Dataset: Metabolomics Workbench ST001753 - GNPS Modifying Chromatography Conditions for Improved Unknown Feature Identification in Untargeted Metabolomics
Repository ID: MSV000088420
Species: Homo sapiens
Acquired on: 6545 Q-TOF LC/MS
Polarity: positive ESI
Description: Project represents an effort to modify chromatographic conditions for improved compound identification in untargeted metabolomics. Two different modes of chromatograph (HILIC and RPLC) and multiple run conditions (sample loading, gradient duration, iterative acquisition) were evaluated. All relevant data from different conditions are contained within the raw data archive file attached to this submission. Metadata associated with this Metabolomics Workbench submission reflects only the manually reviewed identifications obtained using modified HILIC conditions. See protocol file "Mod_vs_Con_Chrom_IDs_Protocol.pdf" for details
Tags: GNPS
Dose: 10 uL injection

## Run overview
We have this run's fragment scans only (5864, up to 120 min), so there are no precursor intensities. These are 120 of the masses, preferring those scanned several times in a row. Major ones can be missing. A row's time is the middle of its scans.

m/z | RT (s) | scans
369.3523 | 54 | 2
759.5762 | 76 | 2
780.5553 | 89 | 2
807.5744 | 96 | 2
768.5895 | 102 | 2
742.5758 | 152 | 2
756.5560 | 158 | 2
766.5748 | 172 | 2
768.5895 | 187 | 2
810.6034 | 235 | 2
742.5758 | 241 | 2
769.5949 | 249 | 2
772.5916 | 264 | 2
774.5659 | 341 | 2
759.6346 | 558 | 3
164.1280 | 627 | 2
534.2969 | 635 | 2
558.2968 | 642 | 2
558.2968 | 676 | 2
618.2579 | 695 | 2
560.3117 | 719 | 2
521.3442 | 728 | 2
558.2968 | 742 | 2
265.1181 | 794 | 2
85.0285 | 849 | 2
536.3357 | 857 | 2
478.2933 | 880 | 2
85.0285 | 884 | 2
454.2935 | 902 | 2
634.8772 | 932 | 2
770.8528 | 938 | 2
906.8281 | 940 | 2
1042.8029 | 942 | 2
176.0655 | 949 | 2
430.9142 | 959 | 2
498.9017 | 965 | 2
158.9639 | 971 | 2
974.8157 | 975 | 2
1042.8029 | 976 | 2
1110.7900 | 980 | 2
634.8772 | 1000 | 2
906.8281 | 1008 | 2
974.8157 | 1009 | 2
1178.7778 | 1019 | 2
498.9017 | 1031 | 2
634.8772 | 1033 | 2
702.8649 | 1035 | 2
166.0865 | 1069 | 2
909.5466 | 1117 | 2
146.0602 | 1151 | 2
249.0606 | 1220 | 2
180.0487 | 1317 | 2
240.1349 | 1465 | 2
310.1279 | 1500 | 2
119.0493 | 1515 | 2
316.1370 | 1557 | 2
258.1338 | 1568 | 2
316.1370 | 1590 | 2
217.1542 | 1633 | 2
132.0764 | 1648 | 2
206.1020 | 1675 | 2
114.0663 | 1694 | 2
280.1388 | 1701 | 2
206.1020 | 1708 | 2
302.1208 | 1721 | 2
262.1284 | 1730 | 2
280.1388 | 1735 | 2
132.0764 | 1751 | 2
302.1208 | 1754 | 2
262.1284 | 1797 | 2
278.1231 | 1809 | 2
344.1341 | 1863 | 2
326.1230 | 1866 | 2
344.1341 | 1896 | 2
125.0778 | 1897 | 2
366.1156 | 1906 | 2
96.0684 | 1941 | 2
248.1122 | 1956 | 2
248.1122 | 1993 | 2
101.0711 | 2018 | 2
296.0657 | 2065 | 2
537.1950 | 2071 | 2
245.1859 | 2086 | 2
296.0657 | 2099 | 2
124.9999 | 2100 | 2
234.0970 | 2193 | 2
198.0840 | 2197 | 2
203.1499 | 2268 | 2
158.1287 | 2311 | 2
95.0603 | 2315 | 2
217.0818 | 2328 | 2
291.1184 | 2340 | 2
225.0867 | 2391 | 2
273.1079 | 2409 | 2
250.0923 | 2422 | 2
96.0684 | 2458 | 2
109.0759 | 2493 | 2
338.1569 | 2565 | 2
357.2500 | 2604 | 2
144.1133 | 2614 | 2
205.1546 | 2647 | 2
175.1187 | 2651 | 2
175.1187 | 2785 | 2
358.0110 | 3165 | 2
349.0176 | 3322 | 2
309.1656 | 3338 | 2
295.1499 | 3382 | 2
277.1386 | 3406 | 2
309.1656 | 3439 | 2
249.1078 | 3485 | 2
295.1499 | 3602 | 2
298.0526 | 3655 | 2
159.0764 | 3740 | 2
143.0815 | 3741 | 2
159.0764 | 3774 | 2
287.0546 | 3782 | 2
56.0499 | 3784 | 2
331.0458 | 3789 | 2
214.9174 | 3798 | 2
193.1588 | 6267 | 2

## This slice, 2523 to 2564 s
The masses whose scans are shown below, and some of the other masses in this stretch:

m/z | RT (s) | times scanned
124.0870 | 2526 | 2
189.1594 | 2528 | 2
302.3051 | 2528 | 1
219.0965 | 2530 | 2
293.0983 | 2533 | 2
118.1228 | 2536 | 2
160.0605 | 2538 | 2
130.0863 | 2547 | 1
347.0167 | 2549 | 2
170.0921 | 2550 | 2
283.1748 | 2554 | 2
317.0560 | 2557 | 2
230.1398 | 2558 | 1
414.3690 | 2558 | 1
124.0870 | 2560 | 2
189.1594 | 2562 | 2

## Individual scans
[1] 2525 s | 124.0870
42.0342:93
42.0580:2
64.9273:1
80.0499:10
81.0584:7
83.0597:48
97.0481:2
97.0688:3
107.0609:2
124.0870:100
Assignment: The ion is C6H10N3+. Confidence 1.00.
Peak assignments:
- m/z 124.0870 C6H10N3+ precursor
- m/z 83.0597 C4H7N2+ loss of C2H3N
- m/z 80.0499 C5H6N+ loss of CH4N2
- m/z 42.0342 C2H4N+ loss of C4H6N2

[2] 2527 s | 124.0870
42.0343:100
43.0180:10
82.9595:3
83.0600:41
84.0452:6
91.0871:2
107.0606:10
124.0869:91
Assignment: The ion is C6H10N3+. Confidence 1.00.
Peak assignments:
- m/z 124.0869 C6H10N3+ precursor
- m/z 107.0606 C6H7N2+ loss of NH3
- m/z 83.0600 C4H7N2+ loss of C2H3N
- m/z 42.0343 C2H4N+ loss of C4H6N2

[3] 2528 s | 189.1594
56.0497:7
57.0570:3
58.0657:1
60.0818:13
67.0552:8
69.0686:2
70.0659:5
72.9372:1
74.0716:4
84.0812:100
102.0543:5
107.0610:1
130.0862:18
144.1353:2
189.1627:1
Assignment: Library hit: Nepsilon,nepsilon,nepsilon-trimethyllysine; C9H20N2O2; [M+H]+; C[N+](C)(C)CCCCC(N)C(=O)[O-].
Peak assignments:
- m/z 130.0862 C6H12NO2+ loss of C3H9N
- m/z 84.0812 C5H10N+ loss of C4H11NO2
- m/z 56.0497 C3H6N+ loss of C6H15NO2

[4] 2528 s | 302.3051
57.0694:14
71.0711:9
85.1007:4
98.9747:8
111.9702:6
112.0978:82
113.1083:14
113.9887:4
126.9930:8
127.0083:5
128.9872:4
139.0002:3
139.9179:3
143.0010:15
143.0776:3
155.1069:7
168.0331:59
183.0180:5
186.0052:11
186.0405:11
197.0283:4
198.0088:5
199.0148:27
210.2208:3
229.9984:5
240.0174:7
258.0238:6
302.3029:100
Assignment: By mass alone: 57.0694 C4H9+.

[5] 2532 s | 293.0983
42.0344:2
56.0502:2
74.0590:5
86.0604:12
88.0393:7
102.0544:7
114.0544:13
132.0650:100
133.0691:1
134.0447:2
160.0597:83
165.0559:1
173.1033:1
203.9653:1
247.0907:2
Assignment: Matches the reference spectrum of EDTA. Formula C10H16N2O8, ion [M+H]+, structure O=C(O)CN(CCN(CC(=O)O)CC(=O)O)CC(=O)O.
Peak assignments:
- m/z 160.0597 C6H10NO4+ loss of C4H7NO4
- m/z 132.0650 C5H10NO3+ loss of C5H7NO5
- m/z 114.0544 C5H8NO2+ loss of C5H9NO6
- m/z 102.0544 C4H8NO2+ loss of C6H9NO6
- m/z 88.0393 C3H6NO2+
- m/z 86.0604 C4H8NO+
- m/z 74.0590 C3H8NO+
- m/z 56.0502 C3H6N+

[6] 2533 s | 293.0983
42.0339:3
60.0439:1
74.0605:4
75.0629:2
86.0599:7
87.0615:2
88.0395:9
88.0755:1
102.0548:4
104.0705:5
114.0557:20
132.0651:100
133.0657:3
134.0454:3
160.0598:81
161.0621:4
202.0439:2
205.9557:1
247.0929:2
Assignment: Level 2: EDTA | C10H16N2O8 | [M+H]+ | O=C(O)CN(CCN(CC(=O)O)CC(=O)O)CC(=O)O.
Peak assignments:
- m/z 247.0929 C9H15N2O6+ loss of CH2O2
- m/z 160.0598 C6H10NO4+ loss of C4H7NO4
- m/z 134.0454 C4H8NO4+ loss of C6H9NO4
- m/z 132.0651 C5H10NO3+ loss of C5H7NO5
- m/z 114.0557 C5H8NO2+ loss of C5H9NO6
- m/z 104.0705 C4H10NO2+ loss of C6H7NO6
- m/z 102.0548 C4H8NO2+ loss of C6H9NO6
- m/z 88.0395 C3H6NO2+
- m/z 86.0599 C4H8NO+
- m/z 74.0605 C3H8NO+
- m/z 60.0439 C2H6NO+

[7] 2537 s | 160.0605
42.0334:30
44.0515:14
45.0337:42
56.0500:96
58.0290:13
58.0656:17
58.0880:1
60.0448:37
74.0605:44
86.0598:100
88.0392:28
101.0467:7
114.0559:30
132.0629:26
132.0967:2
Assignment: The ion is C6H10NO4+. Confidence 0.99.
Peak assignments:
- m/z 88.0392 C3H6NO2+ loss of C3H4O2
- m/z 86.0598 C4H8NO+ loss of C2H2O3
- m/z 74.0605 C3H8NO+ loss of C3H2O3
- m/z 60.0448 C2H6NO+ loss of C4H4O3
- m/z 58.0656 C3H8N+ loss of C3H2O4
- m/z 58.0290 C2H4NO+ loss of C4H6O3
- m/z 56.0500 C3H6N+ loss of C3H4O4
- m/z 45.0337 C2H5O+ loss of C4H5NO3
- m/z 42.0334 C2H4N+ loss of C4H6O4

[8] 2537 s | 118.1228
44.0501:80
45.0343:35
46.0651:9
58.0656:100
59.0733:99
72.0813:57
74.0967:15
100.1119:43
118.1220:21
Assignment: C6H15NO, [M+H]+: N,N-Diethylethanolamine or an isomer (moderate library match). CCN(CC)CCO.
Peak assignments:
- m/z 118.1220 C6H16NO+ precursor
- m/z 100.1119 C6H14N+ loss of H2O
- m/z 74.0967 C4H12N+ loss of C2H4O
- m/z 72.0813 C4H10N+ loss of C2H6O
- m/z 58.0656 C3H8N+ loss of C3H8O
- m/z 46.0651 C2H8N+ loss of C4H8O
- m/z 45.0343 C2H5O+ loss of C4H11N
- m/z 44.0501 C2H6N+ loss of C4H10O

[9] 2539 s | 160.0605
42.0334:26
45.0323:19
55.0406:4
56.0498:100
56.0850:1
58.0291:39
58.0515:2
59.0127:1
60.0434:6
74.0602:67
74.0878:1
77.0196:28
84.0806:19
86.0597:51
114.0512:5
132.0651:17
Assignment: The ion is C6H10NO4+. Confidence 0.99.
Peak assignments:
- m/z 132.0651 C5H10NO3+ loss of CO
- m/z 86.0597 C4H8NO+ loss of C2H2O3
- m/z 74.0602 C3H8NO+ loss of C3H2O3
- m/z 60.0434 C2H6NO+ loss of C4H4O3
- m/z 58.0291 C2H4NO+ loss of C4H6O3
- m/z 56.0498 C3H6N+ loss of C3H4O4
- m/z 42.0334 C2H4N+ loss of C4H6O4

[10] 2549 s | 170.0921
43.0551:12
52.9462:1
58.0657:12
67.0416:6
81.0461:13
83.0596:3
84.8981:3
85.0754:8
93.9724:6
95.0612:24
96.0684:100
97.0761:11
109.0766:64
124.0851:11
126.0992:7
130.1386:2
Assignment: Level 3: C7H11N3O2 | [M+H]+ | 3-methylhistidine or isomer | Cn1cncc1CC(N)C(=O)O The isomer 1-Methyl-L-histidine (Cn1cnc(CC(N)C(=O)O)c1) fits about as well.
Peak assignments:
- m/z 109.0766 C6H9N2+ loss of CH3NO2
- m/z 97.0761 C5H9N2+ loss of C2H3NO2
- m/z 95.0612 C5H7N2+ loss of C2H5NO2
- m/z 85.0754 C4H9N2+ loss of C3H3NO2
- m/z 83.0596 C4H7N2+ loss of C3H5NO2

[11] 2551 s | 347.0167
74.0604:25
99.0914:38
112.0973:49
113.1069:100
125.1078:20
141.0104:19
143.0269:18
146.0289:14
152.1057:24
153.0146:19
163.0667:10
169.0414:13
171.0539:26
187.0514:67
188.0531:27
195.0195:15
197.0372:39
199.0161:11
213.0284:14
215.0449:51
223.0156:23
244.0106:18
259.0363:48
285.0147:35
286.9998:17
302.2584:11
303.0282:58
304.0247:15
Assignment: By mass alone: 125.1078 C7H13N2+, 113.1069 C6H13N2+, 99.0914 C5H11N2+, 74.0604 C3H8NO+.

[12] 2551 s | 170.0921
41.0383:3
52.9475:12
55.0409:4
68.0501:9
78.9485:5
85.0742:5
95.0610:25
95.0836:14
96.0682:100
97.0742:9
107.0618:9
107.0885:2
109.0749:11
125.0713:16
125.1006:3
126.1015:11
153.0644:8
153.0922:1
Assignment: Tentatively 3-methylhistidine, Cn1cncc1CC(N)C(=O)O (C7H11N3O2, [M+H]+). Confidence 0.55. Class: Carboxylic acids and derivatives. This scan alone may not settle the call.
Possible structures for C7H11N3O2 [M+H]+ (probability):
- 3-methylhistidine, Cn1cncc1CC(N)C(=O)O (0.55)
- 1-Methyl-L-histidine, Cn1cnc(CC(N)C(=O)O)c1 (0.17)
- none of these (0.28)
Peak assignments:
- m/z 125.0713 C6H9N2O+ loss of CH3NO
- m/z 109.0749 C6H9N2+ loss of CH3NO2
- m/z 95.0610 C5H7N2+ loss of C2H5NO2
- m/z 68.0501 C4H6N+ loss of C3H6N2O2

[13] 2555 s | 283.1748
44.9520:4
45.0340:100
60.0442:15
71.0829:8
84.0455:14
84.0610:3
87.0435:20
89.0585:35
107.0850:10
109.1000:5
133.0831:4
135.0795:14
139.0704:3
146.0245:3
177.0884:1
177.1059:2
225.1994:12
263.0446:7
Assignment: C12H27O7+; most likely C12H26O7 as [M+H]+. No structure assigned. This scan alone may not settle the call. Confidence 0.83.
Possible structures for C12H26O7 [M+H]+ (probability):
- Hexaethylene glycol, OCCOCCOCCOCCOCCOCCO (0.31)
- none of these (0.69)
Peak assignments:
- m/z 135.0795 C9H11O+
- m/z 107.0850 C8H11+
- m/z 87.0435 C4H7O2+
- m/z 45.0340 C2H5O+

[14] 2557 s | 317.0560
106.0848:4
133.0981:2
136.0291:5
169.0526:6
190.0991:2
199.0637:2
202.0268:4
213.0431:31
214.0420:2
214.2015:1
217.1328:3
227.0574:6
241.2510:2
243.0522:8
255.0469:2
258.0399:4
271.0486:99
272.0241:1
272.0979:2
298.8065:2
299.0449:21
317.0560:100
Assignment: Precursor loses H2O to 299.0449, CH2O2 to 271.0486. Formula candidates: C10H13N4O6S+ 0.32.

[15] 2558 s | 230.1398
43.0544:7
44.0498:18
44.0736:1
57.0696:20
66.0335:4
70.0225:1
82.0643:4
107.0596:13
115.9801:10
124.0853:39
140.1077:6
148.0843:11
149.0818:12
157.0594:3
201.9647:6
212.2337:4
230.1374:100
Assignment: By mass alone: 140.1077 C8H14NO+, 107.0596 C6H7N2+, 82.0643 C5H8N+, 66.0335 C4H4N+, 57.0696 C4H9+, 44.0498 C2H6N+, 43.0544 C3H7+.

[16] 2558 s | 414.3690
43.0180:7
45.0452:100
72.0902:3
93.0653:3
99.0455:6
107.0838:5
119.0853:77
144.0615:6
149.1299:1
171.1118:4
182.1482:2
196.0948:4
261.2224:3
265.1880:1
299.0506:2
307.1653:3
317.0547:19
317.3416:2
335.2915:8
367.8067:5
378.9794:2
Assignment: By mass alone: 119.0853 C9H11+, 43.0180 C2H3O+. Formula candidates: C23H48N3O3+ 0.37.

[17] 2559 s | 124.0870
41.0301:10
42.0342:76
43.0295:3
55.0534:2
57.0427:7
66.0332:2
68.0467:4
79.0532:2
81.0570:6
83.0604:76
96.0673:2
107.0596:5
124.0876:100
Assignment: The ion is C6H10N3+. Confidence 1.00.
Peak assignments:
- m/z 124.0876 C6H10N3+ precursor
- m/z 107.0596 C6H7N2+ loss of NH3
- m/z 83.0604 C4H7N2+ loss of C2H3N
- m/z 42.0342 C2H4N+ loss of C4H6N2

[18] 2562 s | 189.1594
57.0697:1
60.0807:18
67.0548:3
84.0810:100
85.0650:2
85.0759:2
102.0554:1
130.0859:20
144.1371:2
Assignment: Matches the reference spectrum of Nepsilon,nepsilon,nepsilon-trimethyllysine. Formula C9H20N2O2, ion [M+H]+, structure [N+](C)(C)(C)CCCCC(N)C(=O)[O-].
Peak assignments:
- m/z 130.0859 C6H12NO2+ loss of C3H9N
- m/z 85.0650 C5H9O+ loss of C4H12N2O
- m/z 84.0810 C5H10N+ loss of C4H11NO2
- m/z 67.0548 C5H7+
- m/z 60.0807 C3H10N+ protonated trimethylamine

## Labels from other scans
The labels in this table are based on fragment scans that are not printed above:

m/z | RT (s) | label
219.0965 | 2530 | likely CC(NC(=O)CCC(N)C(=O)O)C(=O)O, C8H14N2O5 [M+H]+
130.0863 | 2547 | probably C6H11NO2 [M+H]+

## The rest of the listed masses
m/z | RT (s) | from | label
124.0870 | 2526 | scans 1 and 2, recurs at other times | C6H10N3+ (perhaps background, or a peak's tail)
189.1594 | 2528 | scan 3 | putatively Nepsilon,nepsilon,nepsilon-trimethyllysine, C9H20N2O2 [M+H]+
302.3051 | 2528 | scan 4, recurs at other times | not assigned (perhaps background, or a peak's tail)
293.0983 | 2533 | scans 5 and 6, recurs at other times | putatively EDTA, C10H16N2O8 [M+H]+, usually a lab contaminant (perhaps background, or a peak's tail)
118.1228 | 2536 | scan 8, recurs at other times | tentatively N,N-Diethylethanolamine or an isomer, C6H15NO [M+H]+, usually a lab contaminant (perhaps background, or a peak's tail)
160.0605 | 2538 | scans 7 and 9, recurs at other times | C6H10NO4+ (perhaps background, or a peak's tail)
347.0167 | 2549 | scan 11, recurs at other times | not assigned (perhaps background, or a peak's tail)
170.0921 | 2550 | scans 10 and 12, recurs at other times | tentatively 3-methylhistidine or an isomer, C7H11N3O2 [M+H]+ (perhaps background, or a peak's tail)
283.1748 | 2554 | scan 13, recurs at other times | probably C12H26O7 [M+H]+ (perhaps background, or a peak's tail)
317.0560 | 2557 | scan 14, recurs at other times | not assigned (perhaps background, or a peak's tail)
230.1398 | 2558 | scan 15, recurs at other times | not assigned (perhaps background, or a peak's tail)
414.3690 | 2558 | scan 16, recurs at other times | not assigned (perhaps background, or a peak's tail)
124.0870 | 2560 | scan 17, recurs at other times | C6H10N3+ (perhaps background, or a peak's tail)
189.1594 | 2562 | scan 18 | putatively Nepsilon,nepsilon,nepsilon-trimethyllysine, C9H20N2O2 [M+H]+